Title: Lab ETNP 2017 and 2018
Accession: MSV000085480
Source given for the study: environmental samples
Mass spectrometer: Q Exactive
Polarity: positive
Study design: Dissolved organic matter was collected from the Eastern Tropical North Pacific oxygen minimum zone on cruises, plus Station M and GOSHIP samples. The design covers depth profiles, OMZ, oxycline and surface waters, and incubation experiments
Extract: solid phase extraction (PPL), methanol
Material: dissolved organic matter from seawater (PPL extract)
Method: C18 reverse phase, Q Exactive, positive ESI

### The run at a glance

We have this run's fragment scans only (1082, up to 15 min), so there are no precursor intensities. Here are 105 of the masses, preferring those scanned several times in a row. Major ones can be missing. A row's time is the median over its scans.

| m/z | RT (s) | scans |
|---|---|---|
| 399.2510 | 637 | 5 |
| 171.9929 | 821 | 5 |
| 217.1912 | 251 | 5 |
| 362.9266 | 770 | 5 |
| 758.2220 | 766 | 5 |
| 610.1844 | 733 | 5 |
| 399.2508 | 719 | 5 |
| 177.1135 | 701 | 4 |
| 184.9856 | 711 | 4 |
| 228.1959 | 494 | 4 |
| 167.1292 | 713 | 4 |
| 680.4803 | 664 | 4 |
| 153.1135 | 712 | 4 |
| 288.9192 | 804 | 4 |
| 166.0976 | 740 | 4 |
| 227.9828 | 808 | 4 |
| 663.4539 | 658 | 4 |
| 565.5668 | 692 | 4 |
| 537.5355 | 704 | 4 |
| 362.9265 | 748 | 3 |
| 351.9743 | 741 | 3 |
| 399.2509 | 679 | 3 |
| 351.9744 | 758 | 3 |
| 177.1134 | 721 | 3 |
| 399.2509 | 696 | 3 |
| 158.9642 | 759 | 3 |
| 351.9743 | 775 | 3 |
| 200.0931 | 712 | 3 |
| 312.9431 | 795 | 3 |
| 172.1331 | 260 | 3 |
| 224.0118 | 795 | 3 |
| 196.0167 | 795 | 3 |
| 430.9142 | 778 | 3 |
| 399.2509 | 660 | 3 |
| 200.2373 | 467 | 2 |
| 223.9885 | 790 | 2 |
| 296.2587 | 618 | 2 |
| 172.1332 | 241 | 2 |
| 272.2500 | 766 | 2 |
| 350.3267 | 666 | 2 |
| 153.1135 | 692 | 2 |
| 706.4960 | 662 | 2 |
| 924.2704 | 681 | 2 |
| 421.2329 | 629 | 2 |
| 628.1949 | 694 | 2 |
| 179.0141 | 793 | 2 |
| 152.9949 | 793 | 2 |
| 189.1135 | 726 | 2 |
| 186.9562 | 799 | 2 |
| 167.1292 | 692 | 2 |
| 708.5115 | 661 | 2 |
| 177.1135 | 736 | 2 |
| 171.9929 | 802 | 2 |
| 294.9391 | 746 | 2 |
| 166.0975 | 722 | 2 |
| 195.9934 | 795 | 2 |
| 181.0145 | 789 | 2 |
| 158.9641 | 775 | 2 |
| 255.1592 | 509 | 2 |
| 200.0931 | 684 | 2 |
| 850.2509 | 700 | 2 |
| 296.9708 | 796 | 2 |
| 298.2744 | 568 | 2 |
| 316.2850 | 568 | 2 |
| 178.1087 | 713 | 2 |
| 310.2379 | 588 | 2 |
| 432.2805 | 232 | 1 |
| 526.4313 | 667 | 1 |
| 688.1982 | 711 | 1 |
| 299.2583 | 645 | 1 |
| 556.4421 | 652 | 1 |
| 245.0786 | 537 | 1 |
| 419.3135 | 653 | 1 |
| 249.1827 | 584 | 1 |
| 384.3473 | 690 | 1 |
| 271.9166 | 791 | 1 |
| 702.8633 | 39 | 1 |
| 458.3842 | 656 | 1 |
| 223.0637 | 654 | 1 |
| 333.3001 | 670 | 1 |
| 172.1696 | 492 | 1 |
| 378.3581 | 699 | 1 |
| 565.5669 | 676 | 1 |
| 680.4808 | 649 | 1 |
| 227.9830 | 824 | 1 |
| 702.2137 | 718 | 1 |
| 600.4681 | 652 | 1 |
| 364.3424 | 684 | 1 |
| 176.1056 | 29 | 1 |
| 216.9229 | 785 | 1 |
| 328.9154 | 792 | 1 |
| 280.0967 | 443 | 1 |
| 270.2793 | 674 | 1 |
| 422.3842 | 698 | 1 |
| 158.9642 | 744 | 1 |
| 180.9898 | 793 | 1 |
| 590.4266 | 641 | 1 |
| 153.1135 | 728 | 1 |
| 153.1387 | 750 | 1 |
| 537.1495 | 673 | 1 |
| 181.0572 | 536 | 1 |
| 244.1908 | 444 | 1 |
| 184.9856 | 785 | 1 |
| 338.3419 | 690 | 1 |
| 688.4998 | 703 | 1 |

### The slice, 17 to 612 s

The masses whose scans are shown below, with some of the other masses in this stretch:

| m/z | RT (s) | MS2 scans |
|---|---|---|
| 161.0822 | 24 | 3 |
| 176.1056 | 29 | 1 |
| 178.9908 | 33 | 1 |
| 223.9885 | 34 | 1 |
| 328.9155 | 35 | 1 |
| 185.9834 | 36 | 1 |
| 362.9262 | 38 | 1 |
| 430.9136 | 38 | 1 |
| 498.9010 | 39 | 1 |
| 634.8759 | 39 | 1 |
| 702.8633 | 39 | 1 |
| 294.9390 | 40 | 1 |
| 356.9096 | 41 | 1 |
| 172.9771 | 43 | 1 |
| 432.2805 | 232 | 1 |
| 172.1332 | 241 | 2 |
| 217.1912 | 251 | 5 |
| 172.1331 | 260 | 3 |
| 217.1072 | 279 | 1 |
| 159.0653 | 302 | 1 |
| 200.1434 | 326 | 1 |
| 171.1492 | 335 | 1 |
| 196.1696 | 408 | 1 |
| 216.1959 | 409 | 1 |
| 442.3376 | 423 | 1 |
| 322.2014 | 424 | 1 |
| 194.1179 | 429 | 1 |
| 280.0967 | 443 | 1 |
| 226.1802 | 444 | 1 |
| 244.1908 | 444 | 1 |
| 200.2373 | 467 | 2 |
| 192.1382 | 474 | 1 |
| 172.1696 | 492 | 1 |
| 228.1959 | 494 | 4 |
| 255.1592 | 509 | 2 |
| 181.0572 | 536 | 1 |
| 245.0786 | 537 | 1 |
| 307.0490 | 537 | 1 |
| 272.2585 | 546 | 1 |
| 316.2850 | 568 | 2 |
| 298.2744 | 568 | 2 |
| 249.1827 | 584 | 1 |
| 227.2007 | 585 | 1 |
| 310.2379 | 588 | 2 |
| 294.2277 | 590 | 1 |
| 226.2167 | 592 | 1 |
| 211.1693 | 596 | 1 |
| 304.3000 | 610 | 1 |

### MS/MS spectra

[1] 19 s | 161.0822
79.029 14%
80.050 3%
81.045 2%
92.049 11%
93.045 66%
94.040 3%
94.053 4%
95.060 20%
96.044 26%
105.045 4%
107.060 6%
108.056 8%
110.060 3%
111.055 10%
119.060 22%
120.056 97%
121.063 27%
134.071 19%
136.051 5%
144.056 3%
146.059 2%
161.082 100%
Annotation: The ion is C8H9N4+.
Peak formulas, by exact mass: 79.029 C4H3N2+ | 92.049 C6H6N+ | 93.045 C5H5N2+ | 95.060 C5H7N2+ | 107.060 C6H7N2+ | 108.056 C5H6N3+ | 119.060 C7H7N2+ | 120.056 C6H6N3+ | 121.063 C6H7N3+• | 134.071 C7H8N3+ | 161.082 C8H9N4+ (precursor)

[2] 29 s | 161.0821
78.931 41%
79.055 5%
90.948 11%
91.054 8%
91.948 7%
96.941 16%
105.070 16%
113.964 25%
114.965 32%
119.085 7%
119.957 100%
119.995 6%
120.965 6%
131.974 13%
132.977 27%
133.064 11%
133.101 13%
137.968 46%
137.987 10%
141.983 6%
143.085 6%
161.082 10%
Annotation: The ion is C8H9N4+. A better scan would help confirm this. Some main peaks are unassigned, so the spectrum may be mixed.

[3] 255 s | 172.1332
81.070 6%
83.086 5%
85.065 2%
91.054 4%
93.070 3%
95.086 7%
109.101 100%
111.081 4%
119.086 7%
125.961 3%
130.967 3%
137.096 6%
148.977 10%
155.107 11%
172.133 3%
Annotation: The ion is C9H18NO2+.
Peak formulas, by exact mass: 81.070 C6H9+ | 83.086 C6H11+ | 95.086 C7H11+ | 109.101 C8H13+ | 119.086 C9H11+ | 137.096 C9H13O+ | 155.107 C9H15O2+ | 172.133 C9H18NO2+ (precursor)

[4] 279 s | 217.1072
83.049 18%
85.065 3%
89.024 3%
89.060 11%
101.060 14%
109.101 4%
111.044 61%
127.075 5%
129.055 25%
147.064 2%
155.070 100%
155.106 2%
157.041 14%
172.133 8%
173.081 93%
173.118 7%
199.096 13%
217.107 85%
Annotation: The ion is C10H17O5+.
Peak formulas, by exact mass: 83.049 C5H7O+ | 89.060 C4H9O2+ | 101.060 C5H9O2+ | 109.101 C8H13+ | 111.044 C6H7O2+ | 127.075 C7H11O2+ | 129.055 C6H9O3+ | 155.070 C8H11O3+ | 173.081 C8H13O4+ | 173.118 C9H17O3+ | 199.096 C10H15O4+ | 217.107 C10H17O5+ (precursor)

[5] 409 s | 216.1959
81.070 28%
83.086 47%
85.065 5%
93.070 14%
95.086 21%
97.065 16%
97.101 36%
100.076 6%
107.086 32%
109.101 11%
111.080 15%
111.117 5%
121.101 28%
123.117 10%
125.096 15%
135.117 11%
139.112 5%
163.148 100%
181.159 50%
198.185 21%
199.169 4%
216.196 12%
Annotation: The ion is C12H26NO2+.
Peak formulas, by exact mass: 81.070 C6H9+ | 83.086 C6H11+ | 85.065 C5H9O+ | 93.070 C7H9+ | 95.086 C7H11+ | 97.065 C6H9O+ | 97.101 C7H13+ | 100.076 C5H10NO+ | 107.086 C8H11+ | 109.101 C8H13+ | 111.080 C7H11O+ | 111.117 C8H15+ | 121.101 C9H13+ | 123.117 C9H15+ | 135.117 C10H15+ | 139.112 C9H15O+ | 163.148 C12H19+ | 181.159 C12H21O+ | 198.185 C12H24NO+ | 199.169 C12H23O2+ | 216.196 C12H26NO2+ (precursor)

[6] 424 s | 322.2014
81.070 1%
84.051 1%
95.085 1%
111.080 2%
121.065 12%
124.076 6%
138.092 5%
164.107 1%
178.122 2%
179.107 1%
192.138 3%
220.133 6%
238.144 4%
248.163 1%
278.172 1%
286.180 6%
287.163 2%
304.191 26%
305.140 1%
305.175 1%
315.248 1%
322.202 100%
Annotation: The ion is C18H28NO4+.
Peak formulas, by exact mass: 81.070 C6H9+ | 95.085 C7H11+ | 111.080 C7H11O+ | 121.065 C8H9O+ | 124.076 C7H10NO+ | 138.092 C8H12NO+ | 164.107 C10H14NO+ | 178.122 C11H16NO+ | 179.107 C11H15O2+ | 192.138 C12H18NO+ | 220.133 C13H18NO2+ | 238.144 C13H20NO3+ | 286.180 C18H24NO2+ | 304.191 C18H26NO3+ | 305.175 C18H25O4+ | 322.202 C18H28NO4+ (precursor)

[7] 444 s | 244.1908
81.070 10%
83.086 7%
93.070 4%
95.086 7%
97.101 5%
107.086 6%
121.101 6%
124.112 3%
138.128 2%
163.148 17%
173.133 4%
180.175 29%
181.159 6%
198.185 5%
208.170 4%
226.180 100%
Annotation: Likely formula C13H25NO3 ([M+H]+, ion C13H26NO3+). Class: Fatty Acyls.
Possible structures for C13H25NO3 [M+H]+ (probability): 21% 13-amino-13-oxotridecanoic acid, NC(=O)CCCCCCCCCCCC(=O)O (in silico) | 79% something else
Peak formulas, by exact mass: 81.070 C6H9+ | 83.086 C6H11+ | 95.086 C7H11+ | 97.101 C7H13+ | 107.086 C8H11+ | 121.101 C9H13+ | 163.148 C12H19+ | 173.133 C13H17+ | 180.175 C12H22N+ | 181.159 C12H21O+ | 198.185 C12H24NO+ | 208.170 C13H22NO+ | 226.180 C13H24NO2+

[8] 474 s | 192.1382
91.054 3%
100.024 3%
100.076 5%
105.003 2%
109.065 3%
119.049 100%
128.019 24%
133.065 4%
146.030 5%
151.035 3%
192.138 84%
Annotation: The ion is C12H18NO+.
Peak formulas, by exact mass: 100.076 C5H10NO+ | 119.049 C8H7O+ | 192.138 C12H18NO+ (precursor)

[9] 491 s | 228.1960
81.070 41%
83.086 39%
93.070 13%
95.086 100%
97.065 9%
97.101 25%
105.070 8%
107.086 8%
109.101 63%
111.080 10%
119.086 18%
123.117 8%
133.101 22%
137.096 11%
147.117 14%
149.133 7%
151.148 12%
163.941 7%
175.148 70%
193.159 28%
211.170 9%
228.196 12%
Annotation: The ion is C13H26NO2+.
Peak formulas, by exact mass: 81.070 C6H9+ | 83.086 C6H11+ | 93.070 C7H9+ | 95.086 C7H11+ | 97.065 C6H9O+ | 97.101 C7H13+ | 105.070 C8H9+ | 107.086 C8H11+ | 109.101 C8H13+ | 111.080 C7H11O+ | 119.086 C9H11+ | 123.117 C9H15+ | 133.101 C10H13+ | 147.117 C11H15+ | 149.133 C11H17+ | 151.148 C11H19+ | 175.148 C13H19+ | 193.159 C13H21O+ | 211.170 C13H23O2+ | 228.196 C13H26NO2+ (precursor)

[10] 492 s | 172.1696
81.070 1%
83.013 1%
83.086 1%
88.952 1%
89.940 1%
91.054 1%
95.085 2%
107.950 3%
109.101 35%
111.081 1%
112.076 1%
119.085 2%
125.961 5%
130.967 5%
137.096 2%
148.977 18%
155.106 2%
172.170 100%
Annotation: The ion is C10H22NO+.
Peak formulas, by exact mass: 95.085 C7H11+ | 109.101 C8H13+ | 172.170 C10H22NO+ (precursor)

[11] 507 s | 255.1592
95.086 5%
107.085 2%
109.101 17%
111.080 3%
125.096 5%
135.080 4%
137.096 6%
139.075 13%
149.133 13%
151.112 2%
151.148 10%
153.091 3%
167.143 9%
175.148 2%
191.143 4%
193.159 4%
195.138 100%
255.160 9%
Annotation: The ion is C14H23O4+.
Peak formulas, by exact mass: 95.086 C7H11+ | 109.101 C8H13+ | 125.096 C8H13O+ | 137.096 C9H13O+ | 139.075 C8H11O2+ | 149.133 C11H17+ | 151.148 C11H19+ | 167.143 C11H19O+ | 191.143 C13H19O+ | 195.138 C12H19O2+ | 255.160 C14H23O4+ (precursor)

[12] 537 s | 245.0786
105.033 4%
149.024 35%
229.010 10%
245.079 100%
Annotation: Best structure, with high confidence: Diethyl phthalate, CCOC(=O)c1ccccc1C(=O)OCC (C12H14O4, [M+Na]+).
Possible structures for C12H14O4 [M+Na]+ (probability): 92% Diethyl phthalate, CCOC(=O)c1ccccc1C(=O)OCC | 8% something else
Peak formulas, by exact mass: 105.033 C7H5O+ benzoyl | 149.024 C8H5O3+ | 245.079 C12H14NaO4+ (precursor)

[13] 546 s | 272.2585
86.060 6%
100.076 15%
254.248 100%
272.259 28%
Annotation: Likely formula C16H33NO2 ([M+H]+, ion C16H34NO2+).
Possible structures for C16H33NO2 [M+H]+ (probability): 11% CCCCCCCCCCCCN1CCOC(O)C1 (in silico) | 89% something else
Peak formulas, by exact mass: 86.060 C4H8NO+ | 100.076 C5H10NO+ | 254.248 C16H32NO+ | 272.259 C16H34NO2+ (precursor)

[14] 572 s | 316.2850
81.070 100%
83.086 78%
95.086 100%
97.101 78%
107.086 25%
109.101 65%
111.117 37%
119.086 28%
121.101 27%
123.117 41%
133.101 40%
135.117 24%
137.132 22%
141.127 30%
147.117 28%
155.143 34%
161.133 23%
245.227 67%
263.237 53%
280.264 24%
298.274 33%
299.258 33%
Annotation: The ion is C18H38NO3+.
Peak formulas, by exact mass: 81.070 C6H9+ | 83.086 C6H11+ | 95.086 C7H11+ | 97.101 C7H13+ | 107.086 C8H11+ | 109.101 C8H13+ | 111.117 C8H15+ | 119.086 C9H11+ | 121.101 C9H13+ | 123.117 C9H15+ | 133.101 C10H13+ | 135.117 C10H15+ | 137.132 C10H17+ | 141.127 C9H17O+ | 147.117 C11H15+ | 155.143 C10H19O+ | 161.133 C12H17+ | 245.227 C18H29+ | 263.237 C18H31O+ | 280.264 C18H34NO+ | 298.274 C18H36NO2+ | 299.258 C18H35O3+

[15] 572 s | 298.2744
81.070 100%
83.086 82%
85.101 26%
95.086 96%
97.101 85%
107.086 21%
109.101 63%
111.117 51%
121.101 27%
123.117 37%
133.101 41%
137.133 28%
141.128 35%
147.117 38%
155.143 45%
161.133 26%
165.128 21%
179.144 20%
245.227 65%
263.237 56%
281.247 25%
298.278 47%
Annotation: The ion is C18H36NO2+.
Peak formulas, by exact mass: 81.070 C6H9+ | 83.086 C6H11+ | 85.101 C6H13+ | 95.086 C7H11+ | 97.101 C7H13+ | 107.086 C8H11+ | 109.101 C8H13+ | 111.117 C8H15+ | 121.101 C9H13+ | 123.117 C9H15+ | 133.101 C10H13+ | 137.133 C10H17+ | 141.128 C9H17O+ | 147.117 C11H15+ | 155.143 C10H19O+ | 161.133 C12H17+ | 245.227 C18H29+ | 263.237 C18H31O+ | 281.247 C18H33O2+ | 298.278 C18H36NO2+ (precursor)

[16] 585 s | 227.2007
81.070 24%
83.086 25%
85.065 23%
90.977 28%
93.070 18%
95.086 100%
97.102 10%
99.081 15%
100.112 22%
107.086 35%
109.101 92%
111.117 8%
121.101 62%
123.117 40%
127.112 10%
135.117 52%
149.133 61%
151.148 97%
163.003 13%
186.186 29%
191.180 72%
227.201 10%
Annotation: Likely formula C14H26O2 ([M+H]+, ion C14H27O2+).
Peak formulas, by exact mass: 81.070 C6H9+ | 83.086 C6H11+ | 85.065 C5H9O+ | 93.070 C7H9+ | 95.086 C7H11+ | 97.102 C7H13+ | 99.081 C6H11O+ | 107.086 C8H11+ | 109.101 C8H13+ | 111.117 C8H15+ | 121.101 C9H13+ | 123.117 C9H15+ | 127.112 C8H15O+ | 149.133 C11H17+ | 151.148 C11H19+ | 191.180 C14H23+ | 227.201 C14H27O2+ (precursor)

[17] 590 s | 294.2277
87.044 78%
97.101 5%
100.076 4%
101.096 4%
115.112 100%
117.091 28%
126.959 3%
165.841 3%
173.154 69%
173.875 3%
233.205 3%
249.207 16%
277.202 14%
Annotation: Likely formula C14H28O5 ([M+NH4]+, ion C14H32NO5+).
Possible structures for C14H28O5 [M+NH4]+ (probability): 9% 2-[2-(2-butoxypropoxy)propoxy]propyl formate, CCCCOC(C)COC(C)COC(C)COC=O | 7% CCCCOCC(C)OCC(C)OCC(C)OC=O (in silico) | 3% CCCCOCCCOCCCOCCCOC=O (in silico) | 3% 2-[2-(2-butan-2-yloxypropoxy)propoxy]propyl formate, CCC(C)OC(C)COC(C)COC(C)COC=O | 78% something else
Peak formulas, by exact mass: 87.044 C4H7O2+ | 97.101 C7H13+ | 115.112 C7H15O+ | 117.091 C6H13O2+ | 173.154 C10H21O2+ | 249.207 C13H29O4+ | 277.202 C14H29O5+

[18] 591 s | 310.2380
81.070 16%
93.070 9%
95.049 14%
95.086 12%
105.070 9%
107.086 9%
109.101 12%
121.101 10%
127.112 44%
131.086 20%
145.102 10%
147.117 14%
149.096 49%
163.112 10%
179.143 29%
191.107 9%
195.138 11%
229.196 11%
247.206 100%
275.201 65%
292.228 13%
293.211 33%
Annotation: The ion is C18H32NO3+.
Peak formulas, by exact mass: 81.070 C6H9+ | 93.070 C7H9+ | 95.049 C6H7O+ | 95.086 C7H11+ | 105.070 C8H9+ | 107.086 C8H11+ | 109.101 C8H13+ | 121.101 C9H13+ | 127.112 C8H15O+ | 131.086 C10H11+ | 145.102 C11H13+ | 147.117 C11H15+ | 149.096 C10H13O+ | 163.112 C11H15O+ | 179.143 C12H19O+ | 195.138 C12H19O2+ | 229.196 C17H25+ | 247.206 C17H27O+ | 275.201 C18H27O2+ | 292.228 C18H30NO2+ | 293.211 C18H29O3+

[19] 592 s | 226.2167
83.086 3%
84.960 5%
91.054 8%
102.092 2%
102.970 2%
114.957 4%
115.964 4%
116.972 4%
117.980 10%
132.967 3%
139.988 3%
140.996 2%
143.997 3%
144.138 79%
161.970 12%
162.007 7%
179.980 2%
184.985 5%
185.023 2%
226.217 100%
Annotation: Likely formula C14H27NO ([M+H]+, ion C14H28NO+).
Possible structures for C14H27NO [M+H]+ (probability): 9% N-cyclohexyloctanamide, CCCCCCCC(=O)NC1CCCCC1 | 4% N-cyclohexyl-N-methylheptanamide, CCCCCCC(=O)N(C)C1CCCCC1 | 87% something else
Peak formulas, by exact mass: 83.086 C6H11+ | 91.054 C7H7+ | 144.138 C8H18NO+ | 226.217 C14H28NO+ (precursor)

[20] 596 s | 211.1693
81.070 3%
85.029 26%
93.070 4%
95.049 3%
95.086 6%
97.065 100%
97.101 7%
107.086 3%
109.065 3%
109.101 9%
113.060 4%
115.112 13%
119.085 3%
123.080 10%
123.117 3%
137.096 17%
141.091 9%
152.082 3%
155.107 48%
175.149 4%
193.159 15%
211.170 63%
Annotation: The ion is C13H23O2+.
Peak formulas, by exact mass: 85.029 C4H5O2+ | 95.086 C7H11+ | 97.065 C6H9O+ | 97.101 C7H13+ | 109.101 C8H13+ | 115.112 C7H15O+ | 123.080 C8H11O+ | 137.096 C9H13O+ | 141.091 C8H13O2+ | 155.107 C9H15O2+ | 175.149 C13H19+ | 193.159 C13H21O+ | 211.170 C13H23O2+ (precursor)

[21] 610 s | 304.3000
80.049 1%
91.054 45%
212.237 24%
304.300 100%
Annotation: The ion is C21H38N+.
Peak formulas, by exact mass: 91.054 C7H7+ | 212.237 C14H30N+ | 304.300 C21H38N+ (precursor)

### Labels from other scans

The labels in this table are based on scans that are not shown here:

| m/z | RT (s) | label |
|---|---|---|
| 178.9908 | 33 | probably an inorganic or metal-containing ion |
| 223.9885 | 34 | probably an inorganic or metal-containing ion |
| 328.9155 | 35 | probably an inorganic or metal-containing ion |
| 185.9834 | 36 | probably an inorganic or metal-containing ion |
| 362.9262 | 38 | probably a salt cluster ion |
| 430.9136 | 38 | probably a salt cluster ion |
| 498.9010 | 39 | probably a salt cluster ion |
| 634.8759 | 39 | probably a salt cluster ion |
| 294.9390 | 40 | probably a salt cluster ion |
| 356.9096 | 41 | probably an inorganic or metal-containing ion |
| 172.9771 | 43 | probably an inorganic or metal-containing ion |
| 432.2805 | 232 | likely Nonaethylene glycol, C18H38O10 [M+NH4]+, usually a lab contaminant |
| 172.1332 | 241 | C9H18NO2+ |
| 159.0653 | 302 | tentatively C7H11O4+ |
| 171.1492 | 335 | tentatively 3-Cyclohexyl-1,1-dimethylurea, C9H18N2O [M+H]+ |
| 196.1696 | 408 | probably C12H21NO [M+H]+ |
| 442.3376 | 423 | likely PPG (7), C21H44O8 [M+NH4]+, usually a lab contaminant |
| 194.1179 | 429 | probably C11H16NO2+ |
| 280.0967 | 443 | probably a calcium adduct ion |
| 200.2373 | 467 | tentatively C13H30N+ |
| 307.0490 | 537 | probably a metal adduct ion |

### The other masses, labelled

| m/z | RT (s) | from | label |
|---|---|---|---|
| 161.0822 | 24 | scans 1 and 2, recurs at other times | C8H9N4+ (perhaps background, or a peak's tail) |
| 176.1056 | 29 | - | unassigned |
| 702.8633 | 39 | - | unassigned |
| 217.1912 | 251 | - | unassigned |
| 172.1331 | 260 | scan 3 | C9H18NO2+ |
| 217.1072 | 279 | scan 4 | C10H17O5+ |
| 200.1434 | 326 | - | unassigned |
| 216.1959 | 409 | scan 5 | C12H26NO2+ |
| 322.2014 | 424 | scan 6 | C18H28NO4+ |
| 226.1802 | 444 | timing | probably [M+H-H2O]+ of the molecule that gives 244.1908 (C13H25NO3) |
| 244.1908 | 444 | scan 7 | probably C13H25NO3 [M+H]+ |
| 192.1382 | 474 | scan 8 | C12H18NO+ |
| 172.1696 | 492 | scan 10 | C10H22NO+ |
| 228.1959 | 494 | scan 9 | C13H26NO2+ |
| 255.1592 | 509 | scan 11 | C14H23O4+ |
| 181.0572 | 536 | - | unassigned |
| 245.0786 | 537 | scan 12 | Diethyl phthalate, C12H14O4 [M+Na]+, usually a lab contaminant |
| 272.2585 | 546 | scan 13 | probably C16H33NO2 [M+H]+ |
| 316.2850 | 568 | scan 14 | C18H38NO3+ |
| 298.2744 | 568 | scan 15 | C18H36NO2+ |
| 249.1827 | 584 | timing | probably [M+Na]+ of the molecule that gives 227.2007 (C14H26O2) |
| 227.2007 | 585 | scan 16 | probably C14H26O2 [M+H]+ |
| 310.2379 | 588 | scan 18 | C18H32NO3+ |
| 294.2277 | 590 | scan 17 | probably C14H28O5 [M+NH4]+ |
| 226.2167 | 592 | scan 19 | probably C14H27NO [M+H]+ |
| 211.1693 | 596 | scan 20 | C13H23O2+ |
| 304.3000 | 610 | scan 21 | C21H38N+ |

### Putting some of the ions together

- At 444 s, 2 masses probably come from one molecule, C13H25NO3: 244.1908 [M+H]+ and 226.1802 [M+H-H2O]+.
- At 585 s, 2 masses probably come from one molecule, C14H26O2: 227.2007 [M+H]+ and 249.1827 [M+Na]+.